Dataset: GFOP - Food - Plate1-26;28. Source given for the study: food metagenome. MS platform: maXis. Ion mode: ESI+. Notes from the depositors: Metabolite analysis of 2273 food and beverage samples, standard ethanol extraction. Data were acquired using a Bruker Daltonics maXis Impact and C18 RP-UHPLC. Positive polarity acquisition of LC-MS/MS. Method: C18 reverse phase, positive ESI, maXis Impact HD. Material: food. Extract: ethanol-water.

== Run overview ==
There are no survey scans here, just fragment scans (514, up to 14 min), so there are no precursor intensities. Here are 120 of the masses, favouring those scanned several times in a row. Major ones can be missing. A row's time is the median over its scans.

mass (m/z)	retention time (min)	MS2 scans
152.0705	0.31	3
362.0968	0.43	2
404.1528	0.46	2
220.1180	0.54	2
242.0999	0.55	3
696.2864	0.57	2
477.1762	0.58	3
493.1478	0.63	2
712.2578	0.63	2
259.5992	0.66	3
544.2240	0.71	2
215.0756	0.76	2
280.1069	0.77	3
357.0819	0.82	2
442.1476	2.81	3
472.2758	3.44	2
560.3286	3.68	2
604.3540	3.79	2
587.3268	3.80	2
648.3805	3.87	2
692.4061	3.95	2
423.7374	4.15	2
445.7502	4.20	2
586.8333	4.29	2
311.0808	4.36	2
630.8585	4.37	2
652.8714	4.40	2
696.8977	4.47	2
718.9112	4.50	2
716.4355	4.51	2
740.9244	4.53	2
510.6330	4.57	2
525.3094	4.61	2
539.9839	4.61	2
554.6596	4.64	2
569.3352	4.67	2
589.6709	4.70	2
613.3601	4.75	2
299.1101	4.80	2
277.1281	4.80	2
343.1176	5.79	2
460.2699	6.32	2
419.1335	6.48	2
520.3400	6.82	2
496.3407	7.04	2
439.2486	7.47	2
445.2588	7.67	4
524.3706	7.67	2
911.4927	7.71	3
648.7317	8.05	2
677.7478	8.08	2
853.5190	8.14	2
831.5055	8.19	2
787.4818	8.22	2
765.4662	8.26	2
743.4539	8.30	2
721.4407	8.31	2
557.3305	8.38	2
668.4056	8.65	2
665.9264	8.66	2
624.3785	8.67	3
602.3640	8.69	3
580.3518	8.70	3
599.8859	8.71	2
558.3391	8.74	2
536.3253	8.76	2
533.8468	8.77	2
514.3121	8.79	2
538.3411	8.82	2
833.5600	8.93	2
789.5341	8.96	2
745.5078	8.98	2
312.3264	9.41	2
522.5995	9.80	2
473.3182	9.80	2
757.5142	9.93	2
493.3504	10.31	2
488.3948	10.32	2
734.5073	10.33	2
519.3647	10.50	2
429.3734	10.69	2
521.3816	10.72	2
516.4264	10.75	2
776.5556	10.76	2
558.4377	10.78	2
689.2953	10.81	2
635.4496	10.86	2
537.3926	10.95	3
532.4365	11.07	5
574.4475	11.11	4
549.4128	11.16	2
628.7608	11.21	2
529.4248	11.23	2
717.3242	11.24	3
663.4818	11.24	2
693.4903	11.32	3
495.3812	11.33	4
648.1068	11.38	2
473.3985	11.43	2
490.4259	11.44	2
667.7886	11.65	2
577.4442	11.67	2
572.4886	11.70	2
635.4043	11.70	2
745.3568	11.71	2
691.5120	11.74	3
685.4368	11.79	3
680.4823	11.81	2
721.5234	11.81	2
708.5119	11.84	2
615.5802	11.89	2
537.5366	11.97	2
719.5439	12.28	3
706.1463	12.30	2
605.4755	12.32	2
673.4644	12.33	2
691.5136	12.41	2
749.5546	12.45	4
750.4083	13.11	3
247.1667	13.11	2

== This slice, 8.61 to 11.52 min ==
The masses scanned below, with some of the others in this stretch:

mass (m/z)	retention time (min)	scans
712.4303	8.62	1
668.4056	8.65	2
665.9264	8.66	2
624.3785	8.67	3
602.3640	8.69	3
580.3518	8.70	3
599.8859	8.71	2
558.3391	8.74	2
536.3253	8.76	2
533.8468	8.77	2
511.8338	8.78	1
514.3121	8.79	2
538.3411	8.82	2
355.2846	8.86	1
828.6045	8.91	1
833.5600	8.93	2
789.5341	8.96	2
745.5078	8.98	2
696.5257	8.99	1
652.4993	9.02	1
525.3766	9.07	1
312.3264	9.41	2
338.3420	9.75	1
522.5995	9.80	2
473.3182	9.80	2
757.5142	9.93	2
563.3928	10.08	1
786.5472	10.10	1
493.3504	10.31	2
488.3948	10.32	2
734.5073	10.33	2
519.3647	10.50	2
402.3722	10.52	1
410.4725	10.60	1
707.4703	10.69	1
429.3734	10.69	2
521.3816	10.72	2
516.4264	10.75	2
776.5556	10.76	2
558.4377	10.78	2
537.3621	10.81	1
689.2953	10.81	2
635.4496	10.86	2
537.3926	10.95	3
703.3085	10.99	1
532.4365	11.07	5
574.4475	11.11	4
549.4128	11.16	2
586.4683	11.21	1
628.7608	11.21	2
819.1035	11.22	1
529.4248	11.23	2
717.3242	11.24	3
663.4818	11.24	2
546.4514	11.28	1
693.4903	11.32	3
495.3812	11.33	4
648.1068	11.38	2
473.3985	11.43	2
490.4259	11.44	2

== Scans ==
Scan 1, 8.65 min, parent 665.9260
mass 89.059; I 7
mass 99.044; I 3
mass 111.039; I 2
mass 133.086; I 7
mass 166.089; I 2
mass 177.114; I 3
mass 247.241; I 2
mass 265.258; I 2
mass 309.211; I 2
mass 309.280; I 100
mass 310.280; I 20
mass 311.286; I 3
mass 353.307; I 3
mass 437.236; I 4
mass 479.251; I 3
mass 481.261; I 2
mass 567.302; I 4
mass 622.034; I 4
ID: Low-mass fragments fit 133.086 C6H13O3+, 89.059 C4H9O2+.

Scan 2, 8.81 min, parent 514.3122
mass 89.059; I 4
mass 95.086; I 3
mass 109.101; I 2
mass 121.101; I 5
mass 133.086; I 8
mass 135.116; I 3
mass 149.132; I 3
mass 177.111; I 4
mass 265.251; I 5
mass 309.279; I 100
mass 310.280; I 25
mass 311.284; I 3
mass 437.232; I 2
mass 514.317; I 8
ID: Low-mass fragments fit 133.086 C6H13O3+. Candidate ion formulas, none certain: C25H44N3O8+ 0.12.

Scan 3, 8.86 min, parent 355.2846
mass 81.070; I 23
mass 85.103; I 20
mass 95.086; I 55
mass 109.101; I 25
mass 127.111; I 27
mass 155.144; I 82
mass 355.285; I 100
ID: C21H39O4+; most likely C21H40O5 as [M+H-H2O]+. No structure assigned. Class: Glycerolipids.
Peak formulas, by exact mass:
  355.285 = C21H39O4+ precursor
  155.144 = C10H19O+
  127.111 = C8H15O+
  109.101 = C8H13+
  81.070 = C6H9+

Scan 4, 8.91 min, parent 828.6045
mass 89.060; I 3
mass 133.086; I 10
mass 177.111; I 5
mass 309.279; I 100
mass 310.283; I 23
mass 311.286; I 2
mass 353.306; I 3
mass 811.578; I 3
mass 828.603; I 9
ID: Tentatively CCCCCCCCC=CCCCCCCCC(=O)OCCOCCOCCOCCOCCOCCOCCOCCOCCOCCOCCOCCO or a related isomer (C42H82O14, [M+NH4]+).
Peak formulas, by exact mass:
  828.603 = C42H86NO14+ precursor
  309.279 = C20H37O2+
  177.111 = C8H17O4+
  133.086 = C6H13O3+

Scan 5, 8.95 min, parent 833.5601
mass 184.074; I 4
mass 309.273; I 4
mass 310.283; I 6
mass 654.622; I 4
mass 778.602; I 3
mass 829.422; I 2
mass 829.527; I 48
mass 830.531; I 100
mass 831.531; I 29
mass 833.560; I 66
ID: Comes out with scan 4, and together they fit one molecule, C42H82O14, as [M+NH4]+ there and [M+Na]+ here. The ion is then C42H82NaO14+.

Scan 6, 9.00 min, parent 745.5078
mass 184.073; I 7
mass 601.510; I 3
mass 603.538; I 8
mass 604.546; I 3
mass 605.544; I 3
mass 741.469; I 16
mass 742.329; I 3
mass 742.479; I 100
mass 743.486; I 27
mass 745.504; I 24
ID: Composition C38H74NaO12+; not identified further. This ion alone may not settle the call.

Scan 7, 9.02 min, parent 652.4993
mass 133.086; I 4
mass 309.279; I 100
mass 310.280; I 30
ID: Tentatively CCCCCCCCC=CCCCCCCCC(=O)OCCOCCOCCOCCOCCOCCOCCOCCO or a related isomer (C34H66O10, [M+NH4]+). Class: Fatty Acyls.
Peak formulas, by exact mass:
  309.279 = C20H37O2+

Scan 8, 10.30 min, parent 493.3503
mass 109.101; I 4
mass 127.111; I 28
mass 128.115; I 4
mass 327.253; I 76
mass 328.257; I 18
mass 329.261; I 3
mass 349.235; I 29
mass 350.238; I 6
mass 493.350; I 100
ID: Ion formula probably C27H50NaO6+.
Peak formulas, by exact mass:
  493.350 = C27H50NaO6+ precursor
  349.235 = C19H34NaO4+
  327.253 = C19H35O4+
  127.111 = C8H15O+
  109.101 = C8H13+

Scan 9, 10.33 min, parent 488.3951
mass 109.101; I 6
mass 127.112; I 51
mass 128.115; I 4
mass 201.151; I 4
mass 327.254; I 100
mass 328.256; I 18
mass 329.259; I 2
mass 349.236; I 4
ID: Ion formula probably C27H54NO6+.
Peak formulas, by exact mass:
  327.254 = C19H35O4+
  127.112 = C8H15O+
  109.101 = C8H13+

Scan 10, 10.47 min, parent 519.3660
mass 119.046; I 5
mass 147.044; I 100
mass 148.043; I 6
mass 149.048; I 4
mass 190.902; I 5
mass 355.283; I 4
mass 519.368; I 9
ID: C29H52NaO6+; most likely C29H52O6 as [M+Na]+. No structure assigned. Class: Glycerolipids. A better scan would help confirm this.
Peak formulas, by exact mass:
  519.368 = C29H52NaO6+ precursor
  147.044 = C9H7O2+
  119.046 = C6H8NaO+

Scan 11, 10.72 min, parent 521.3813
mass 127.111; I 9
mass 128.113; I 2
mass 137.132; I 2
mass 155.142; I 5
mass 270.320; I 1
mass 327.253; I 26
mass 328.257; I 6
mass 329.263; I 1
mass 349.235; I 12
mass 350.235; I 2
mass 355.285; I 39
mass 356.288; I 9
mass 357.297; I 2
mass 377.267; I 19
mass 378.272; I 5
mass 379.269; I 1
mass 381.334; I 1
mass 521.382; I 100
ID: Ion formula probably C29H54NaO6+.
Peak formulas, by exact mass:
  521.382 = C29H54NaO6+ precursor
  355.285 = C21H39O4+
  349.235 = C19H34NaO4+
  327.253 = C19H35O4+
  155.142 = C10H19O+
  137.132 = C10H17+
  127.111 = C8H15O+

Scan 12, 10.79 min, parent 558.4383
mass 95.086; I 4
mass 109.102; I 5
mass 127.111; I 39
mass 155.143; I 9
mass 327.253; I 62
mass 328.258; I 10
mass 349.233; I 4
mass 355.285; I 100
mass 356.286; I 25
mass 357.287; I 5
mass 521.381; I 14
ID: C31H60NO7+; most likely C31H56O7 as [M+NH4]+. No structure assigned. Class: Glycerolipids.
Peak formulas, by exact mass:
  355.285 = C21H39O4+
  327.253 = C19H35O4+
  155.143 = C10H19O+
  127.111 = C8H15O+

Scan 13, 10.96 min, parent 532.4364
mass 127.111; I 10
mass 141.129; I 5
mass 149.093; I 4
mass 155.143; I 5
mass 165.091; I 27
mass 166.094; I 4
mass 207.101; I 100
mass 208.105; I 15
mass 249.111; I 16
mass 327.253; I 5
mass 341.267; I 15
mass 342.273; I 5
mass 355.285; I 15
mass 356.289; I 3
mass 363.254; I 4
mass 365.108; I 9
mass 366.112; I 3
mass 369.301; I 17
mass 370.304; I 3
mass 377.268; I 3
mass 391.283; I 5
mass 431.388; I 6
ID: C33H58NO4+; most likely C33H54O4 as [M+NH4]+. No structure assigned.
Candidates for C33H54O4 [M+NH4]+, with the chance of each:
  0.11 C=C(CCCC(C)CCCC(C)CCCC(C)C)CCc1c(C)c(OC(C)=O)c(C)c(C)c1OC(C)=O (in silico)
  0.06 CCCCCCCCCCCCCCCCC(C)=CCc1c(C)c(OC(C)=O)c(C)c(C)c1OC(C)=O
  0.83 none of these
Peak formulas, by exact mass:
  431.388 = C29H51O2+
  391.283 = C24H39O4+
  369.301 = C25H39NO+•
  355.285 = C21H39O4+
  341.267 = C20H37O4+
  327.253 = C19H35O4+
  249.111 = C14H17O4+
  207.101 = C12H15O3+
  165.091 = C10H13O2+
  155.143 = C10H19O+
  127.111 = C8H15O+

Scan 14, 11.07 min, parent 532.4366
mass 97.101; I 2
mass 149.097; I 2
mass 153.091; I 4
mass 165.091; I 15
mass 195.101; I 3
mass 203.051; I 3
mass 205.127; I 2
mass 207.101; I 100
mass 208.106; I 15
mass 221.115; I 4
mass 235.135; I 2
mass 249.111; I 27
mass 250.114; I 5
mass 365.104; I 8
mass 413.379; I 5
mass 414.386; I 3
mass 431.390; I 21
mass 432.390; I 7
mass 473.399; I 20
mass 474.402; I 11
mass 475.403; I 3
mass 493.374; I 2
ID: Tentatively CC(=O)Oc1c(C)c(C)c(OC(C)=O)c(CC=C(C)CCCC(C)CCCC(C)CCCC(C)C)c1C or a related isomer (C33H54O4, [M+NH4]+).
Peak formulas, by exact mass:
  473.399 = C31H53O3+ (loss of C2H5NO)
  413.379 = C29H49O+
  249.111 = C14H17O4+
  207.101 = C12H15O3+
  165.091 = C10H13O2+

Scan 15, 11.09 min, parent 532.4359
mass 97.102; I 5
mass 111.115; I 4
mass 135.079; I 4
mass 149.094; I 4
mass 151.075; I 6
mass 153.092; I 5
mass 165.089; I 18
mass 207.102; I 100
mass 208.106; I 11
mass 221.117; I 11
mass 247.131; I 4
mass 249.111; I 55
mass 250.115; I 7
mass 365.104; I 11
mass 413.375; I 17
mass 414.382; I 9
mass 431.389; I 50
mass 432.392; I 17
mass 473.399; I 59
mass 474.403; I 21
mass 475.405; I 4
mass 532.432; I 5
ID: Tentatively CC(=O)Oc1c(C)c(C)c(OC(C)=O)c(CC=C(C)CCCC(C)CCCC(C)CCCC(C)C)c1C or a related isomer (C33H54O4, [M+NH4]+).
Peak formulas, by exact mass:
  532.432 = C33H58NO4+ precursor
  473.399 = C31H53O3+ (loss of C2H5NO)
  431.389 = C29H51O2+
  249.111 = C14H17O4+
  221.117 = C13H17O3+
  207.102 = C12H15O3+
  151.075 = C9H11O2+
  135.079 = C9H11O+

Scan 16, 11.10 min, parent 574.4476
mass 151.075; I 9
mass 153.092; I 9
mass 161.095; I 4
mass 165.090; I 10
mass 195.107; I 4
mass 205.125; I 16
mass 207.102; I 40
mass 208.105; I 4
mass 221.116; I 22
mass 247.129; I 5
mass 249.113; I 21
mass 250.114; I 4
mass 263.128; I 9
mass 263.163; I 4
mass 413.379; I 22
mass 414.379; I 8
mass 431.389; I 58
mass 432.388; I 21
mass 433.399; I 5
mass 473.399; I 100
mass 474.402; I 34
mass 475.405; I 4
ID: C35H60NO5+; most likely C35H56O5 as [M+NH4]+. No structure assigned. A better scan would help confirm this.
Peak formulas, by exact mass:
  473.399 = C31H53O3+
  431.389 = C29H51O2+
  413.379 = C29H49O+
  263.128 = C15H19O4+
  249.113 = C14H17O4+
  221.116 = C13H17O3+
  207.102 = C12H15O3+
  165.090 = C10H13O2+
  161.095 = C11H13O+
  151.075 = C9H11O2+

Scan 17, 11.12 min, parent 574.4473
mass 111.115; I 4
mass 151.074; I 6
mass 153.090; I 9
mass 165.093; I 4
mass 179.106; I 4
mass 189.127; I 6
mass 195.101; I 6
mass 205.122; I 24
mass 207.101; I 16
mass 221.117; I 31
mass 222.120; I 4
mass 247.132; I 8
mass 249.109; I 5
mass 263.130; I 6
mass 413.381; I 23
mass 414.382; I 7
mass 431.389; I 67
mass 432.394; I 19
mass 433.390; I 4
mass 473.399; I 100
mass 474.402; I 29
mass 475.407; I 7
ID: C35H60NO5+; most likely C35H56O5 as [M+NH4]+. No structure assigned. A better scan would help confirm this.
Peak formulas, by exact mass:
  473.399 = C31H53O3+
  431.389 = C29H51O2+
  247.132 = C15H19O3+
  221.117 = C13H17O3+
  207.101 = C12H15O3+
  205.122 = C13H17O2+
  195.101 = C11H15O3+
  189.127 = C13H17O+
  153.090 = C9H13O2+

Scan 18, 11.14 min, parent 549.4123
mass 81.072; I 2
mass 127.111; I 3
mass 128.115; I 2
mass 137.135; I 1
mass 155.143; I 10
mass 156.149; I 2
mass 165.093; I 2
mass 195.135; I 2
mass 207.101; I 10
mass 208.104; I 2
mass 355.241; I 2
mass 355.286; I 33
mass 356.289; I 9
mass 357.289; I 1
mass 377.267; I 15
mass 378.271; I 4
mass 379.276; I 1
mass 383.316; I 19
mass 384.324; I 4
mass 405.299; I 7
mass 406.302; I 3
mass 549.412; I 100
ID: Composition C31H58NaO6+; not identified further. A better scan would help confirm this.

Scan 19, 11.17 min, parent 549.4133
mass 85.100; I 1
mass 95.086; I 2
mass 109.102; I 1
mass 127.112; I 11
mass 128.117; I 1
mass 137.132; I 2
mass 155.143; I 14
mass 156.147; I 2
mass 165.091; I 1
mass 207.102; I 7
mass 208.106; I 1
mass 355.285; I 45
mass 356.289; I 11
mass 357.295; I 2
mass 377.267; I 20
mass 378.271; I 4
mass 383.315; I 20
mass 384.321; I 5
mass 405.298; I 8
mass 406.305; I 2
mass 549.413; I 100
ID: C31H58NaO6+; most likely C31H58O6 as [M+Na]+. No structure assigned. Class: Glycerolipids.
Peak formulas, by exact mass:
  549.413 = C31H58NaO6+ precursor
  405.298 = C23H42NaO4+
  383.315 = C23H43O4+
  355.285 = C21H39O4+
  207.102 = C12H15O3+
  155.143 = C10H19O+
  127.112 = C8H15O+

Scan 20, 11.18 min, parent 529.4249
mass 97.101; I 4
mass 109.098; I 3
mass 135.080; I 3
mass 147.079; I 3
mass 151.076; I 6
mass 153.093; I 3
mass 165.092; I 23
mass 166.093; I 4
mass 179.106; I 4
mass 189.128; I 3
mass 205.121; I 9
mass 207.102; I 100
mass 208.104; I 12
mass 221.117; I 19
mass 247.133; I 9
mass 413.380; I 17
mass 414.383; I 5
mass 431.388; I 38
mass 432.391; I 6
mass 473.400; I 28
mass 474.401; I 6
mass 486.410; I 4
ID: Composition C34H57O4+; not identified further. Class: Prenol lipids.
Peak formulas, by exact mass:
  473.400 = C31H53O3+ (loss of C3H4O)
  431.388 = C29H51O2+ (loss of C5H6O2)
  247.133 = C15H19O3+
  221.117 = C13H17O3+
  207.102 = C12H15O3+
  151.076 = C9H11O2+

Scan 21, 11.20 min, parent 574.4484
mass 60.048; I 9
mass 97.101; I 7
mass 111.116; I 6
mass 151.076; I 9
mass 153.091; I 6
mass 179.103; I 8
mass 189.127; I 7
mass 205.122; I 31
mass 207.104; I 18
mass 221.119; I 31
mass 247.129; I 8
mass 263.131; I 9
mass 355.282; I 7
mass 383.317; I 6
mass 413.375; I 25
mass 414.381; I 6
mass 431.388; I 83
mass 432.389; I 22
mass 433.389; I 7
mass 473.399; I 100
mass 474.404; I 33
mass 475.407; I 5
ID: Low-mass fragments fit 111.116 C8H15+, 97.101 C7H13+.

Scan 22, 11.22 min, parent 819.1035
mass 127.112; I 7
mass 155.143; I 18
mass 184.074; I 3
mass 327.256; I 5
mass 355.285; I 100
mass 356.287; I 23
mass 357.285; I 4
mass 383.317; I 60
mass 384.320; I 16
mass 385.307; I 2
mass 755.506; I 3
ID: Low-mass fragments fit 155.143 C10H19O+, 127.112 C8H15O+.

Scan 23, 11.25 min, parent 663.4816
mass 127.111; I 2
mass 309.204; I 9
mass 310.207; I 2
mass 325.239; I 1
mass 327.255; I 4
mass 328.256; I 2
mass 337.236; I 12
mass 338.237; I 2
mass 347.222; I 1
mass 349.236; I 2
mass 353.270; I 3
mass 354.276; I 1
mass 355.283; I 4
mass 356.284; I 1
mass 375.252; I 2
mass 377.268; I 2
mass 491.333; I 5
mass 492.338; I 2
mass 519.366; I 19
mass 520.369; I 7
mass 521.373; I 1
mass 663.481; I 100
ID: C37H68NaO8+; most likely C37H68O8 as [M+Na]+. No structure assigned.
Peak formulas, by exact mass:
  663.481 = C37H68NaO8+ precursor
  519.366 = C29H52NaO6+
  491.333 = C27H48NaO6+
  377.268 = C23H37O4+
  355.283 = C21H39O4+
  347.222 = C21H31O4+
  337.236 = C20H33O4+
  309.204 = C16H30NaO4+
  127.111 = C8H15O+

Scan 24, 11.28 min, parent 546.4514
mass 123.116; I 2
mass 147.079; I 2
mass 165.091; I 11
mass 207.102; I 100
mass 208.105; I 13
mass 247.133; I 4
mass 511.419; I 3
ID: C34H60NO4+; most likely C34H56O4 as [M+NH4]+. No structure assigned. Class: Prenol lipids.
Candidates for C34H56O4 [M+NH4]+, with the chance of each:
  0.07 CC(=O)Oc1c(C)c(C)c2c(c1C)CCC(C)(C(CC=O)CCCC(C)CCCC(C)CCCC(C)C)O2 (in silico)
  0.03 CC(=O)Oc1c(C)c(C)c2c(c1C)CCC(C)(C(CCCC(C)CCCC(C)CCCC(C)C)C(C)=O)O2 (in silico)
  0.90 none of these
Peak formulas, by exact mass:
  247.133 = C15H19O3+
  207.102 = C12H15O3+
  165.091 = C10H13O2+

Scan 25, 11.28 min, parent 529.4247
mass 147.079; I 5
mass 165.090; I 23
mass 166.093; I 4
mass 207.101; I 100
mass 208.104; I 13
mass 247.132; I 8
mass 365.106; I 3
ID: Ion formula probably C34H57O4+.
Peak formulas, by exact mass:
  247.132 = C15H19O3+
  207.101 = C12H15O3+
  165.090 = C10H13O2+

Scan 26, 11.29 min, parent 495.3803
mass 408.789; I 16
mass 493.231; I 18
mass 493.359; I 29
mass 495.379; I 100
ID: Ion formula probably C31H52NaO3+. This ion alone may not settle the call.

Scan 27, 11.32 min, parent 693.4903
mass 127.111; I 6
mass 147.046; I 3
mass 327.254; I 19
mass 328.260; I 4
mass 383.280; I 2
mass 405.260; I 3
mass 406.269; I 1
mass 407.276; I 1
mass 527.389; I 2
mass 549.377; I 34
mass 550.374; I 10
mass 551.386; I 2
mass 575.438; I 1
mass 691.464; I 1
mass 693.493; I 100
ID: Tentatively CCCCCCCC(=O)OCC(COCC(COC(=O)CCCCCCC)OC(=O)CCCCCCC)OC(=O)CCCCCCC (C38H70O9, [M+Na]+).
Candidates for C38H70O9 [M+Na]+, with the chance of each:
  0.60 CCCCCCCC(=O)OCC(COCC(COC(=O)CCCCCCC)OC(=O)CCCCCCC)OC(=O)CCCCCCC
  0.06 CCCCCCCC(=O)OCC(O)CC(CCCCCC)C(=O)OC(COC(=O)CCCCCCC)COC(=O)CCCCCCC
  0.34 none of these
Peak formulas, by exact mass:
  693.493 = C38H70NaO9+ precursor
  549.377 = C30H54NaO7+
  527.389 = C28H56NaO7+
  405.260 = C22H38NaO5+
  383.280 = C22H39O5+
  327.254 = C19H35O4+
  127.111 = C8H15O+

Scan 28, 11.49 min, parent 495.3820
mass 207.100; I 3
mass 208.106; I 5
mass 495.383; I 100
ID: Likely alpha-TOCHOPHERYL ACETATE, CC(=O)Oc1c(C)c(C)c2c(c1C)CCC(C)(CCCC(C)CCCC(C)CCCC(C)C)O2 or a close isomer (C31H52O3, [M+Na]+). Class: Prenol lipids. This ion alone may not settle the call.

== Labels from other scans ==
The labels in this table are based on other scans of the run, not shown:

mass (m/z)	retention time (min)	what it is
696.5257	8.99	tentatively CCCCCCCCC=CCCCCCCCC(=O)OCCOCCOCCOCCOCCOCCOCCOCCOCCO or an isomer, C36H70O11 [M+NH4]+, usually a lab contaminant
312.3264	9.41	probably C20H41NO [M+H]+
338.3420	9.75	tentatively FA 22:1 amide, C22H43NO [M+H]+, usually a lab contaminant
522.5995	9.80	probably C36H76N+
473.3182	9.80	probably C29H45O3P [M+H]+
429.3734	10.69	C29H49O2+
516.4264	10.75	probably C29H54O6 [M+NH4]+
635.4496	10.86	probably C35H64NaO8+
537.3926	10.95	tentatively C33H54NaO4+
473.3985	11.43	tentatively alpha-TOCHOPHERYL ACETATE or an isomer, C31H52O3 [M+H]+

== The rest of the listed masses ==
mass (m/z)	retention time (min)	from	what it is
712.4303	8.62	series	likely a PEG-type polymer or detergent, one of a series 44.026 Da apart in neutral mass
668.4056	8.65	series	likely a PEG-type polymer or detergent, one of a series 44.026 Da apart in neutral mass
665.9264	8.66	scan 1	unknown
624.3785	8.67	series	likely a PEG-type polymer or detergent, one of a series 44.026 Da apart in neutral mass
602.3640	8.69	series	likely a PEG-type polymer or detergent, one of a series 44.026 Da apart in neutral mass
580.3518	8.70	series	likely a PEG-type polymer or detergent, one of a series 44.026 Da apart in neutral mass
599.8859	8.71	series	likely a PEG-type polymer or detergent, one of a series 44.026 Da apart in neutral mass
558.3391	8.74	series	likely a PEG-type polymer or detergent, one of a series 44.026 Da apart in neutral mass
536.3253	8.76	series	likely a PEG-type polymer or detergent, one of a series 44.026 Da apart in neutral mass
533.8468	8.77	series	likely a PEG-type polymer or detergent, one of a series 44.026 Da apart in neutral mass
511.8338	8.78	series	likely a PEG-type polymer or detergent, one of a series 44.026 Da apart in neutral mass
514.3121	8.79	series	likely a PEG-type polymer or detergent, one of a series 44.026 Da apart in neutral mass
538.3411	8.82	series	likely a PEG-type polymer or detergent, one of a series 44.026 Da apart in neutral mass
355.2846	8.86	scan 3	probably C21H40O5 [M+H-H2O]+
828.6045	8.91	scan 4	tentatively CCCCCCCCC=CCCCCCCCC(=O)OCCOCCOCCOCCOCCOCCOCCOCCOCCOCCOCCOCCO or an isomer, C42H82O14 [M+NH4]+, usually a lab contaminant
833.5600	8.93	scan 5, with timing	probably [M+Na]+ of the molecule that gives 828.6045 (C42H82O14), usually a lab contaminant
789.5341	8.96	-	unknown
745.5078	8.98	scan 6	probably C38H74NaO12+
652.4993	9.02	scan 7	tentatively CCCCCCCCC=CCCCCCCCC(=O)OCCOCCOCCOCCOCCOCCOCCOCCO or an isomer, C34H66O10 [M+NH4]+, usually a lab contaminant
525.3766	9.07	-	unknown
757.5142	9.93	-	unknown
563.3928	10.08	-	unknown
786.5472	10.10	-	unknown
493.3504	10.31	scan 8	tentatively C27H50NaO6+
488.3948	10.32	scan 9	tentatively C27H54NO6+
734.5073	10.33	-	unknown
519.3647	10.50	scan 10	probably C29H52O6 [M+Na]+
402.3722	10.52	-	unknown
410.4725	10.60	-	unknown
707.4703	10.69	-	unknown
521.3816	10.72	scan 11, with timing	probably [M+Na]+ of the molecule that gives 516.4264 (C29H54O6)
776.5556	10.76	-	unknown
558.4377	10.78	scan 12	probably C31H56O7 [M+NH4]+
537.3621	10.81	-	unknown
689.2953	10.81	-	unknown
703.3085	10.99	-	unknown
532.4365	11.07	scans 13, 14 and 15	tentatively CC(=O)Oc1c(C)c(C)c(OC(C)=O)c(CC=C(C)CCCC(C)CCCC(C)CCCC(C)C)c1C or an isomer, C33H54O4 [M+NH4]+
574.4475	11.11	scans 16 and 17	probably C35H56O5 [M+NH4]+
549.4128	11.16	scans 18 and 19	probably C31H58O6 [M+Na]+
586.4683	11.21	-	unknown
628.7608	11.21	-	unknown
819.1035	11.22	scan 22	unknown
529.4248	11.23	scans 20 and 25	C34H57O4+
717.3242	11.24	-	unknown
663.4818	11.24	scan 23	probably C37H68O8 [M+Na]+
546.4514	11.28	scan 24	probably C34H56O4 [M+NH4]+
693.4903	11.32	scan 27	tentatively CCCCCCCC(=O)OCC(COCC(COC(=O)CCCCCCC)OC(=O)CCCCCCC)OC(=O)CCCCCCC, C38H70O9 [M+Na]+, usually a lab contaminant
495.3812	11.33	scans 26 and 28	likely alpha-TOCHOPHERYL ACETATE or an isomer, C31H52O3 [M+Na]+
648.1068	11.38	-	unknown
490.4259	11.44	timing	probably [M+NH4]+ of the molecule that gives 473.3985 (tentatively alpha-TOCHOPHERYL ACETATE or an isomer)

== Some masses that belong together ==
- At 8.91 min, 2 masses probably come from one molecule, tentatively CCCCCCCCC=CCCCCCCCC(=O)OCCOCCOCCOCCOCCOCCOCCOCCOCCOCCOCCOCCO or an isomer (C42H82O14), usually a lab contaminant: 828.6045 [M+NH4]+ and 833.5600 [M+Na]+.
- At 10.75 min, 2 masses probably come from one molecule, C29H54O6: 516.4264 [M+NH4]+ and 521.3816 [M+Na]+.
- At 11.43 min, 2 masses probably come from one molecule, tentatively alpha-TOCHOPHERYL ACETATE or an isomer (C31H52O3): 473.3985 [M+H]+ and 490.4259 [M+NH4]+.